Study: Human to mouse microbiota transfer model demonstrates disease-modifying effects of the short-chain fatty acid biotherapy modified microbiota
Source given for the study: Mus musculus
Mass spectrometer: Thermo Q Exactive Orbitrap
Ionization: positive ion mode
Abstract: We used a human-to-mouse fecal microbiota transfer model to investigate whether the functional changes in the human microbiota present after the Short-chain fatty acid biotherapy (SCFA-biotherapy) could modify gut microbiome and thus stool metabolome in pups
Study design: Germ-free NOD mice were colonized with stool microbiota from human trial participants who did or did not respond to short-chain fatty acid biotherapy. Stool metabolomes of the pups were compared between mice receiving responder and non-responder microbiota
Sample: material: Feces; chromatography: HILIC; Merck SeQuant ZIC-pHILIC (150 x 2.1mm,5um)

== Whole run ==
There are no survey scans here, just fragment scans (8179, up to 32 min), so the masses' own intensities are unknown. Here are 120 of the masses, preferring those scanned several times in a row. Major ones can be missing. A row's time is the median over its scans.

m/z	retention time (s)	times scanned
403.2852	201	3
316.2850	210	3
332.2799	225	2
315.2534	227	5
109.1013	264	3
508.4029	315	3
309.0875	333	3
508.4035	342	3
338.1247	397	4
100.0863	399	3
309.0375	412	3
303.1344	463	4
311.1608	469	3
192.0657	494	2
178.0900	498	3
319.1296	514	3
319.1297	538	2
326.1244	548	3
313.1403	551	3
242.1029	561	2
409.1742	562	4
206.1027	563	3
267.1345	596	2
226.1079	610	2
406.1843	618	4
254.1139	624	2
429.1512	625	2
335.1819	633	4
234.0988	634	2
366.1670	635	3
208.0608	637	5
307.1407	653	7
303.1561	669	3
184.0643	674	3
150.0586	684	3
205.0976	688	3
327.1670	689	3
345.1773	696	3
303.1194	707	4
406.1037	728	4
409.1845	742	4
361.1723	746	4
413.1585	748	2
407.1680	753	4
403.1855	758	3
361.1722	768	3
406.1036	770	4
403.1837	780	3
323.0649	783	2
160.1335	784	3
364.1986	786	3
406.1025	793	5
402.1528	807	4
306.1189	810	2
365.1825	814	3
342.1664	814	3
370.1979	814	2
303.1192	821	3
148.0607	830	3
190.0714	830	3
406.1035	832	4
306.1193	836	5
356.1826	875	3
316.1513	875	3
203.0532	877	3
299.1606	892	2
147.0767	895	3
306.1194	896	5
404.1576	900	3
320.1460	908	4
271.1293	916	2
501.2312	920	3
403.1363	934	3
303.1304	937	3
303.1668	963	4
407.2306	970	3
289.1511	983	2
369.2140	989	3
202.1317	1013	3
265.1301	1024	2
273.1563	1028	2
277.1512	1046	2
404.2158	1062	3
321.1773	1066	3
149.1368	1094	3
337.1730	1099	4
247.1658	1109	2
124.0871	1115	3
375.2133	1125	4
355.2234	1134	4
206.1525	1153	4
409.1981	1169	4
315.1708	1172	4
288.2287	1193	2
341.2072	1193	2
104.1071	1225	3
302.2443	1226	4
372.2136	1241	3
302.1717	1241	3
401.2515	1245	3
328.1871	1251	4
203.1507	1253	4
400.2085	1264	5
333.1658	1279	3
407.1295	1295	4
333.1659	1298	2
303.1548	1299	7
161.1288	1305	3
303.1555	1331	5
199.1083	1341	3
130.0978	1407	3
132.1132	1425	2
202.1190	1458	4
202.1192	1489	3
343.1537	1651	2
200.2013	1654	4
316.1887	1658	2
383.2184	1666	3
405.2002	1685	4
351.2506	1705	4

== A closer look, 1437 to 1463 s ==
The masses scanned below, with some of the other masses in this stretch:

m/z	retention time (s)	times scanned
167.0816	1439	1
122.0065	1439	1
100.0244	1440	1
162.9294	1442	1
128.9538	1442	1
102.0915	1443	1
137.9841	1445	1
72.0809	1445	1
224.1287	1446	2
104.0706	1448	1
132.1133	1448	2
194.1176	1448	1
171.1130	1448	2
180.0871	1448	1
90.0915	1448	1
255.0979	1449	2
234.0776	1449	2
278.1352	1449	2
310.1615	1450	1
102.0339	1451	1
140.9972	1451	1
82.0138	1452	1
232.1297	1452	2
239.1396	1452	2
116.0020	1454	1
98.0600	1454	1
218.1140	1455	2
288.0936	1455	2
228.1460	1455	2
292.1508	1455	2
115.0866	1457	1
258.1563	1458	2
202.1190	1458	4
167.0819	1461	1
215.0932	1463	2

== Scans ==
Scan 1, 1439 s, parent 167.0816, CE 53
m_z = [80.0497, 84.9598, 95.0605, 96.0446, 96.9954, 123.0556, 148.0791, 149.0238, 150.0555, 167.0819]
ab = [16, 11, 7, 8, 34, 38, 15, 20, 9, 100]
Ion formula probably C8H11N2O2+.

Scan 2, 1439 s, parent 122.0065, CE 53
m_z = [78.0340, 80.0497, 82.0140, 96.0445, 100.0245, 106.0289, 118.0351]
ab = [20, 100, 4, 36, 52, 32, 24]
Likely magnesium adduct ion: MgC2H5NO2Na+. Confidence 0.84. The spectrum may be mixed.

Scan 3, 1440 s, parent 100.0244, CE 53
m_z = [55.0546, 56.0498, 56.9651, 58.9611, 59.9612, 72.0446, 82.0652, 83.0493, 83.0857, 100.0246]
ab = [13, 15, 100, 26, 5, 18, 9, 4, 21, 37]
No confident formula. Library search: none. The spectrum may be mixed.

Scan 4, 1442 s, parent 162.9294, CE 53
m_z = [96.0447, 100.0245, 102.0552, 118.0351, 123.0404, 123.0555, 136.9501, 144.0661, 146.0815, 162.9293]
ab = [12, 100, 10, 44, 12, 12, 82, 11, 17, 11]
No confident formula. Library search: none.

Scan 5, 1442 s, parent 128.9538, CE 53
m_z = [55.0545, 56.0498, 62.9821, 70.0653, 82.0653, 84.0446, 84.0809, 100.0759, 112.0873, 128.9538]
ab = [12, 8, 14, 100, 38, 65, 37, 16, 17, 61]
No confident formula. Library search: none.

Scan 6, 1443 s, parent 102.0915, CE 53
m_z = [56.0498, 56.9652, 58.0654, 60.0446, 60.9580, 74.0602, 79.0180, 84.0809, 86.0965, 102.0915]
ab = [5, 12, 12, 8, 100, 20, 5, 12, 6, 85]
Composition C5H12NO+; not identified further. The spectrum may be mixed.

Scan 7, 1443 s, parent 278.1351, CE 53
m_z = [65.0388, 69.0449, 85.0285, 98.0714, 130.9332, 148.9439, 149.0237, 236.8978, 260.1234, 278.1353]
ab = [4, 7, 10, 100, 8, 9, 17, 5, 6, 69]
Ion formula probably C10H20N3O6+. Confidence 0.51.
Annotated peaks: 278.1353: C10H20N3O6+ precursor; 149.0237: C8H5O3+; 98.0714: C4H8N3+; 85.0285: C4H5O2+; 69.0449: C3H5N2+; 65.0388: C5H5+

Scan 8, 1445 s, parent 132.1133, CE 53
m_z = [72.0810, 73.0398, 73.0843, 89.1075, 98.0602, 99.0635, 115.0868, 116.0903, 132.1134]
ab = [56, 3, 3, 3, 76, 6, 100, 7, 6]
Tentatively N-carbamoylputrescine, NCCCCNC(N)=O (C5H13N3O, [M+H]+). Confidence 0.69.
Chance of each structure for C5H13N3O [M+H]+: N-carbamoylputrescine, NCCCCNC(N)=O: 0.69; something else: 0.31
Annotated peaks: 132.1134: C5H14N3O+ precursor; 115.0868: C5H11N2O+; 72.0810: C4H10N+

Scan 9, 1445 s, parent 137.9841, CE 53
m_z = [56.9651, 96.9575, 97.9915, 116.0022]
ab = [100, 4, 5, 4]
Likely inorganic or metal-containing ion. Confidence 0.80.

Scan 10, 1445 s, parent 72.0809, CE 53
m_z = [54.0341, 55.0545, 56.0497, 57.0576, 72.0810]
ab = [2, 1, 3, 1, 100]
Composition C4H10N+; not identified further. May be an in-source fragment. Confidence 0.98.
Annotated peaks: 72.0810: C4H10N+ precursor; 56.0497: C3H6N+; 55.0545: C4H7+

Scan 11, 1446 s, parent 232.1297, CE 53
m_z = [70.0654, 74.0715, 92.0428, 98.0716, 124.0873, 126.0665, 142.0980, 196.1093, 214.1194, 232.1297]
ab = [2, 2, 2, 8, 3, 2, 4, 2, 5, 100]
C9H18N3O4+; most likely C9H17N3O4 as [M+H]+. No structure assigned. Confidence 0.94.
Annotated peaks: 232.1297: C9H18N3O4+ precursor; 214.1194: C9H16N3O3+; 196.1093: C9H14N3O2+; 142.0980: C6H12N3O+; 126.0665: C5H8N3O+; 124.0873: C6H10N3+; 98.0716: C4H8N3+; 70.0654: C4H8N+

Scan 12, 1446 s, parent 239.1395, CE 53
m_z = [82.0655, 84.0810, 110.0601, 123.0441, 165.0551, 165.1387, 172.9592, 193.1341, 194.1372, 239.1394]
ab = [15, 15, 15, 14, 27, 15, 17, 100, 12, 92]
Composition C12H19N2O3+; not identified further. Confidence 0.98.
Annotated peaks: 239.1394: C12H19N2O3+ precursor; 193.1341: C11H17N2O+; 165.1387: C10H17N2+; 165.0551: C9H9O3+; 123.0441: C7H7O2+; 110.0601: C6H8NO+; 84.0810: C5H10N+; 82.0655: C5H8N+

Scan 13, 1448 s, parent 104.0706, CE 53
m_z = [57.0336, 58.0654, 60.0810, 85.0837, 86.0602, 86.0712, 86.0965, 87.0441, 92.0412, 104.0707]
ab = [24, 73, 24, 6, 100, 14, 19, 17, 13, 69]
Tentatively 3-aminoisobutanoic acid, CC(CN)C(=O)O or a related isomer (C4H9NO2, [M+H]+). Confidence 0.64.
Chance of each structure for C4H9NO2 [M+H]+: 3-aminoisobutanoic acid, CC(CN)C(=O)O: 0.32; something else: 0.68
Annotated peaks: 104.0707: C4H10NO2+ precursor; 87.0441: C4H7O2+; 86.0602: C4H8NO+; 60.0810: C3H10N+; 58.0654: C3H8N+; 57.0336: C3H5O+

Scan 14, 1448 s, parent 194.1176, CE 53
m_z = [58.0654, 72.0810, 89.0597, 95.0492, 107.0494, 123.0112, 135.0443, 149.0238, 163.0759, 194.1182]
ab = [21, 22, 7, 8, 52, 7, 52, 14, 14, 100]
C11H16NO2+; most likely C11H15NO2 as [M+H]+. No structure assigned. Confidence 0.77.
Annotated peaks: 194.1182: C11H16NO2+ precursor; 163.0759: C10H11O2+; 135.0443: C8H7O2+; 107.0494: C7H7O+; 95.0492: C6H7O+; 72.0810: C4H10N+; 58.0654: C3H8N+

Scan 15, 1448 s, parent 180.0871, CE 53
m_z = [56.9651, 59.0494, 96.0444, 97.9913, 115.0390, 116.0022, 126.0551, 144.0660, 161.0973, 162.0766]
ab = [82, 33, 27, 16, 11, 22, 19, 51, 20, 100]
C6H14NO5+; most likely C6H13NO5 as [M+H]+. No structure assigned. Confidence 0.98.
Annotated peaks: 162.0766: C6H12NO4+; 144.0660: C6H10NO3+; 126.0551: C6H8NO2+; 115.0390: C5H7O3+; 96.0444: C5H6NO+; 59.0494: C3H7O+

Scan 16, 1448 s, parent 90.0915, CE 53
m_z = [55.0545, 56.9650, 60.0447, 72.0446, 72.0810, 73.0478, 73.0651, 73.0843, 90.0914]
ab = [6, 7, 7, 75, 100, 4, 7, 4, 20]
Ion formula probably C4H12NO+. This spectrum alone may not be enough to confirm it. Confidence 0.73. The spectrum may be mixed.
Chance of each structure for C4H11NO [M+H]+: 4-Amino-1-butanol, NCCCCO: 0.16; butan-2-yl(oxido)azanium, CCC(C)[NH2+][O-]: 0.04; 1-aminobutan-2-ol, CCC(O)CN: 0.04; something else: 0.76
Annotated peaks: 90.0914: C4H12NO+ precursor; 73.0651: C4H9O+; 72.0810: C4H10N+; 60.0447: C2H6NO+; 55.0545: C4H7+

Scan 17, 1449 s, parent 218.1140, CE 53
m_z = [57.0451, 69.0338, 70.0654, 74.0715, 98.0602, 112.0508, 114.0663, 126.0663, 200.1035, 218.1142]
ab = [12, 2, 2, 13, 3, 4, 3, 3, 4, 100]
Ion formula probably C8H16N3O4+. Confidence 0.78.
Annotated peaks: 218.1142: C8H16N3O4+ precursor; 200.1035: C8H14N3O3+; 126.0663: C5H8N3O+; 114.0663: C4H8N3O+; 112.0508: C4H6N3O+; 98.0602: C5H8NO+; 70.0654: C4H8N+; 69.0338: C4H5O+; 57.0451: C2H5N2+

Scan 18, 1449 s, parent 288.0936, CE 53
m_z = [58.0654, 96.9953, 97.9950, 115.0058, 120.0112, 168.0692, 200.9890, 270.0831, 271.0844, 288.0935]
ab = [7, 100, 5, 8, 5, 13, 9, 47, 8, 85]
Ion formula probably C9H22NO5S2+. Confidence 0.53.
Annotated peaks: 288.0935: C9H22NO5S2+ precursor; 270.0831: C9H20NO4S2+; 200.9890: C4H9O5S2+; 168.0692: C5H14NO3S+; 120.0112: C3H6NO2S+; 96.9953: CH5O3S+; 58.0654: C3H8N+

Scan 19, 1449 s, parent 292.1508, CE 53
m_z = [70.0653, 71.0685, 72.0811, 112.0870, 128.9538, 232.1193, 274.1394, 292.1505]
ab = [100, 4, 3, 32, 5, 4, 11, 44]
Precursor ion composition C11H22N3O6+; no structure assigned.
Annotated peaks: 292.1505: C11H22N3O6+ precursor; 274.1394: C11H20N3O5+; 232.1193: C10H18NO5+; 112.0870: C5H10N3+; 70.0653: C4H8N+

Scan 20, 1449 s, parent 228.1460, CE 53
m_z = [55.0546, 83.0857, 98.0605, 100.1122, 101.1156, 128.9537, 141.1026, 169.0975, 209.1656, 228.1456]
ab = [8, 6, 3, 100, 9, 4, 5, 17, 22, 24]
Ion formula probably C9H18N5O2+. This spectrum alone may not be enough to confirm it. Confidence 0.84.
Chance of each structure for C9H17N5O2 [M+H]+: CC1NC(=O)C(CCCNC(=N)N)NC1=O (in silico): 0.11; something else: 0.89
Annotated peaks: 228.1456: C9H18N5O2+ precursor; 169.0975: C8H13N2O2+; 141.1026: C7H13N2O+; 100.1122: C6H14N+; 83.0857: C6H11+; 55.0546: C4H7+

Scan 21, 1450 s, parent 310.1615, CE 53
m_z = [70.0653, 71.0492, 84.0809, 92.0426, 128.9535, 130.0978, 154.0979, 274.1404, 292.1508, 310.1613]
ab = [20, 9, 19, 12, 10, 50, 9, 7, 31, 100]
Formula C11H23N3O7 ([M+H]+), rings plus double bonds: 2. No structure assigned.
Annotated peaks: 310.1613: C11H24N3O7+ precursor; 292.1508: C11H22N3O6+; 274.1404: C11H20N3O5+; 154.0979: C7H12N3O+; 130.0978: C5H12N3O+; 84.0809: C5H10N+; 71.0492: C4H7O+; 70.0653: C4H8N+

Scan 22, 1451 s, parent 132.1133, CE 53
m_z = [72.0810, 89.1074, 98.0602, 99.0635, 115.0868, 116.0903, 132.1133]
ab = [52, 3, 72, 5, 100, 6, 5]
Tentatively N-carbamoylputrescine, NCCCCNC(N)=O (C5H13N3O, [M+H]+). Confidence 0.69.
Chance of each structure for C5H13N3O [M+H]+: N-carbamoylputrescine, NCCCCNC(N)=O: 0.69; something else: 0.31
Annotated peaks: 132.1133: C5H14N3O+ precursor; 115.0868: C5H11N2O+; 72.0810: C4H10N+

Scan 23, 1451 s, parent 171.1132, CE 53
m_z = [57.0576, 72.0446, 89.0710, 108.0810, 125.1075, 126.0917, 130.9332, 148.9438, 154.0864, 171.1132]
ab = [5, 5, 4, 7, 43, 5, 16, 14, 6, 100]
Composition C8H15N2O2+; not identified further. Confidence 0.99.
Annotated peaks: 171.1132: C8H15N2O2+ precursor; 154.0864: C8H12NO2+; 126.0917: C7H12NO+; 125.1075: C7H13N2+; 108.0810: C7H10N+; 89.0710: C3H9N2O+; 72.0446: C3H6NO+

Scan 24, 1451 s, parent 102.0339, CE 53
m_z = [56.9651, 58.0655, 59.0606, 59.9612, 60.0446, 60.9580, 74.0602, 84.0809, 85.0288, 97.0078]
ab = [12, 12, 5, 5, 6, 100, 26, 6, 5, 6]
No confident formula. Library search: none. The spectrum may be mixed.

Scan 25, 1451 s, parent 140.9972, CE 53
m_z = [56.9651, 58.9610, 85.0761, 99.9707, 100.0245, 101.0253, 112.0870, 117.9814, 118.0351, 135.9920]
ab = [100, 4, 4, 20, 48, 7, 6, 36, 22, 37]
Likely metal adduct ion. Confidence 0.70.

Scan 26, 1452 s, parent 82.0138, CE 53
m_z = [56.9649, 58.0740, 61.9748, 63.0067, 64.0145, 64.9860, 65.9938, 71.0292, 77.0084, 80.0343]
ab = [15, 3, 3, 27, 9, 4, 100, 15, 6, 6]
Likely magnesium adduct ion: MgC2H4NO+. Confidence 0.69.

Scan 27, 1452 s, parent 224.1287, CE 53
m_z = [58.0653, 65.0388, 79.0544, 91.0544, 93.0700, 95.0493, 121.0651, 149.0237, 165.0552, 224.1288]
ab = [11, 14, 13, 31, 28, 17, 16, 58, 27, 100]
Composition C12H18NO3+; not identified further. Confidence 0.95.
Annotated peaks: 224.1288: C12H18NO3+ precursor; 165.0552: C9H9O3+; 121.0651: C8H9O+; 95.0493: C6H7O+; 93.0700: C7H9+; 91.0544: C7H7+; 79.0544: C6H7+; 65.0388: C5H5+; 58.0653: C3H8N+

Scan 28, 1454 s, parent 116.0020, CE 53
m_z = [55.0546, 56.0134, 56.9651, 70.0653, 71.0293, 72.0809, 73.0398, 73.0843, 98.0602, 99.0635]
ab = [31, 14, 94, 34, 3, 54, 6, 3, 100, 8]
No confident formula. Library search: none.

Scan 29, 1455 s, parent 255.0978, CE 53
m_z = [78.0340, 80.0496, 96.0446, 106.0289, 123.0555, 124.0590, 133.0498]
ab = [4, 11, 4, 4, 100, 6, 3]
Nicotinamide riboside, C11H15N2O5, [M]+, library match (level 2). SMILES C1([n+]2cccc(C(N)=O)c2)OC(CO)C(O)C1O Stereochemistry is not determined.
Annotated peaks: 123.0555: C6H7N2O+; 106.0289: C6H4NO+; 96.0446: C5H6NO+; 80.0496: C5H6N+; 78.0340: C5H4N+

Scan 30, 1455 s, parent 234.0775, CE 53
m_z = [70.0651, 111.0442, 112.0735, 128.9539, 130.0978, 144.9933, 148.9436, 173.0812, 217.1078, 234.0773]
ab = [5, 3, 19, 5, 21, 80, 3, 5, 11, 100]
Tentatively C[N+](C)(CCO)CCCS(=O)(=O)[O-] (C7H17NO4S, [M+Na]+). Confidence 0.56.
Chance of each structure for C7H17NO4S [M+Na]+: C[N+](C)(CCO)CCCS(=O)(=O)[O-]: 0.56; something else: 0.44
Annotated peaks: 234.0773: C7H17NNaO4S+ precursor; 144.9933: C3H6NaO3S+; 112.0735: C4H11NNaO+; 111.0442: C6H7O2+; 70.0651: C4H8N+

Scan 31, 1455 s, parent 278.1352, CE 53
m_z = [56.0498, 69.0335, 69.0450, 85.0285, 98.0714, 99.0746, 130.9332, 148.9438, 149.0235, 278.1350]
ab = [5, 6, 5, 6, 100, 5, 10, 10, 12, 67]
Ion formula probably C10H20N3O6+. Confidence 0.51.
Annotated peaks: 278.1350: C10H20N3O6+ precursor; 149.0235: C8H5O3+; 98.0714: C4H8N3+; 85.0285: C4H5O2+; 69.0450: C3H5N2+; 69.0335: C4H5O+; 56.0498: C3H6N+

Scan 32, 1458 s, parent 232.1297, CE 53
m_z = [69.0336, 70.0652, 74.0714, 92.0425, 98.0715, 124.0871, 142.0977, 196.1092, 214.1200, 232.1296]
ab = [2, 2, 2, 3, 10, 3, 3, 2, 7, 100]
C9H18N3O4+; most likely C9H17N3O4 as [M+H]+. No structure assigned. Confidence 0.94.
Annotated peaks: 232.1296: C9H18N3O4+ precursor; 196.1092: C9H14N3O2+; 142.0977: C6H12N3O+; 124.0871: C6H10N3+; 98.0715: C4H8N3+; 70.0652: C4H8N+; 69.0336: C4H5O+

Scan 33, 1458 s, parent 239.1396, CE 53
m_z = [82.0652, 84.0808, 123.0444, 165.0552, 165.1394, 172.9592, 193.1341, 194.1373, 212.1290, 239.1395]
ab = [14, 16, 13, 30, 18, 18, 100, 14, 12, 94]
Composition C12H19N2O3+; not identified further. Confidence 0.98.
Annotated peaks: 239.1395: C12H19N2O3+ precursor; 212.1290: C11H18NO3+; 193.1341: C11H17N2O+; 165.1394: C10H17N2+; 165.0552: C9H9O3+; 123.0444: C7H7O2+; 84.0808: C5H10N+; 82.0652: C5H8N+

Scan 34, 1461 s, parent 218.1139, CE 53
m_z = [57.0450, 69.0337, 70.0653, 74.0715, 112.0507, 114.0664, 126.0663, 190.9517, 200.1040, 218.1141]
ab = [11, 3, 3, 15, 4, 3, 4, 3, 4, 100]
Ion formula probably C8H16N3O4+. Confidence 0.78.
Annotated peaks: 218.1141: C8H16N3O4+ precursor; 200.1040: C8H14N3O3+; 126.0663: C5H8N3O+; 114.0664: C4H8N3O+; 112.0507: C4H6N3O+; 70.0653: C4H8N+; 69.0337: C4H5O+; 57.0450: C2H5N2+

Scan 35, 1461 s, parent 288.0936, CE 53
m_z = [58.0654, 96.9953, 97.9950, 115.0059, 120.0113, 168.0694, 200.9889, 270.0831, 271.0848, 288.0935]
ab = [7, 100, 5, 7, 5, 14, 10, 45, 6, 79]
Ion formula probably C9H22NO5S2+. Confidence 0.53.
Annotated peaks: 288.0935: C9H22NO5S2+ precursor; 270.0831: C9H20NO4S2+; 200.9889: C4H9O5S2+; 168.0694: C5H14NO3S+; 120.0113: C3H6NO2S+; 96.9953: CH5O3S+; 58.0654: C3H8N+

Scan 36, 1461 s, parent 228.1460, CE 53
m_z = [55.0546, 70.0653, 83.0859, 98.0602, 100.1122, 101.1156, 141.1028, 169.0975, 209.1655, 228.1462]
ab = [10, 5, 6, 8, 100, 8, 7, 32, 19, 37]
Ion formula probably C9H18N5O2+. This spectrum alone may not be enough to confirm it. Confidence 0.84.
Chance of each structure for C9H17N5O2 [M+H]+: CC1NC(=O)C(CCCNC(=N)N)NC1=O (in silico): 0.11; something else: 0.89
Annotated peaks: 228.1462: C9H18N5O2+ precursor; 169.0975: C8H13N2O2+; 141.1028: C7H13N2O+; 100.1122: C6H14N+; 98.0602: C5H8NO+; 83.0859: C6H11+; 70.0653: C4H8N+; 55.0546: C4H7+

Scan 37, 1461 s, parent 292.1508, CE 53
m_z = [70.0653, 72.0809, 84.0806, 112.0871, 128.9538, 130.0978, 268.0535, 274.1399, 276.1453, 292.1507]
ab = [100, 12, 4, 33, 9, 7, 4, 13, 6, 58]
Precursor ion composition C11H22N3O6+; no structure assigned.
Annotated peaks: 292.1507: C11H22N3O6+ precursor; 274.1399: C11H20N3O5+; 130.0978: C5H12N3O+; 112.0871: C5H10N3+; 84.0806: C5H10N+; 72.0809: C4H10N+; 70.0653: C4H8N+

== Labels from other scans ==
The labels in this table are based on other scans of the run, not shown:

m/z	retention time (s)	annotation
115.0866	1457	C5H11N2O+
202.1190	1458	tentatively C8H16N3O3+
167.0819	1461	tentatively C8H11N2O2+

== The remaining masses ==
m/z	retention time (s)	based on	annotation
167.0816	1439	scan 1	tentatively C8H11N2O2+
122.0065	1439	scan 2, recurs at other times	probably a magnesium adduct ion (perhaps background, or a peak's tail)
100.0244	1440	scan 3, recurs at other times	unassigned (perhaps background, or a peak's tail)
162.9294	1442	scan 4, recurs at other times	unassigned (perhaps background, or a peak's tail)
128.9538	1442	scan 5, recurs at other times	unassigned (perhaps background, or a peak's tail)
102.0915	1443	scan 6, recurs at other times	probably C5H12NO+ (the spectrum may be mixed) (perhaps background, or a peak's tail)
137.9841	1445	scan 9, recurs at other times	probably an inorganic or metal-containing ion (perhaps background, or a peak's tail)
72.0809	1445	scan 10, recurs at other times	probably C4H10N+ (perhaps background, or a peak's tail)
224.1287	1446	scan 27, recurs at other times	C12H18NO3+ (perhaps background, or a peak's tail)
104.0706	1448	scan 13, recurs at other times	tentatively 3-aminoisobutanoic acid or an isomer, C4H9NO2 [M+H]+ (perhaps background, or a peak's tail)
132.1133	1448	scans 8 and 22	tentatively N-carbamoylputrescine, C5H13N3O [M+H]+
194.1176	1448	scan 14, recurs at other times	probably C11H15NO2 [M+H]+ (perhaps background, or a peak's tail)
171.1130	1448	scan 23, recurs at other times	C8H15N2O2+ (perhaps background, or a peak's tail)
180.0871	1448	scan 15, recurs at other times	probably C6H13NO5 [M+H]+ (perhaps background, or a peak's tail)
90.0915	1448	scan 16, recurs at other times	tentatively C4H12NO+ (the spectrum may be mixed) (perhaps background, or a peak's tail)
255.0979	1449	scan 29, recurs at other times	putatively Nicotinamide riboside, C11H15N2O5 [M]+ (perhaps background, or a peak's tail)
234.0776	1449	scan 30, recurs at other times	tentatively C[N+](C)(CCO)CCCS(=O)(=O)[O-], C7H17NO4S [M+Na]+, usually a lab contaminant (perhaps background, or a peak's tail)
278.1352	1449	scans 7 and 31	tentatively C10H20N3O6+
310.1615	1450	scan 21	probably C11H23N3O7 [M+H]+
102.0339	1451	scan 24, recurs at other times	unassigned (perhaps background, or a peak's tail)
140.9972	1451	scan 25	probably a metal adduct ion
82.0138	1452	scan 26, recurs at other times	probably a magnesium adduct ion (perhaps background, or a peak's tail)
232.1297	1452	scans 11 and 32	probably C9H17N3O4 [M+H]+
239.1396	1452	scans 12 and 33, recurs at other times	C12H19N2O3+ (perhaps background, or a peak's tail)
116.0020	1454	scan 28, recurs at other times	unassigned (perhaps background, or a peak's tail)
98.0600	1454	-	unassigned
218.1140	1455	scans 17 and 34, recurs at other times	tentatively C8H16N3O4+ (perhaps background, or a peak's tail)
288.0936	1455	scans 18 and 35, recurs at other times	tentatively C9H22NO5S2+ (perhaps background, or a peak's tail)
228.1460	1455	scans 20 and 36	tentatively C9H18N5O2+
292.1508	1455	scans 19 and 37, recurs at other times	C11H22N3O6+ (perhaps background, or a peak's tail)
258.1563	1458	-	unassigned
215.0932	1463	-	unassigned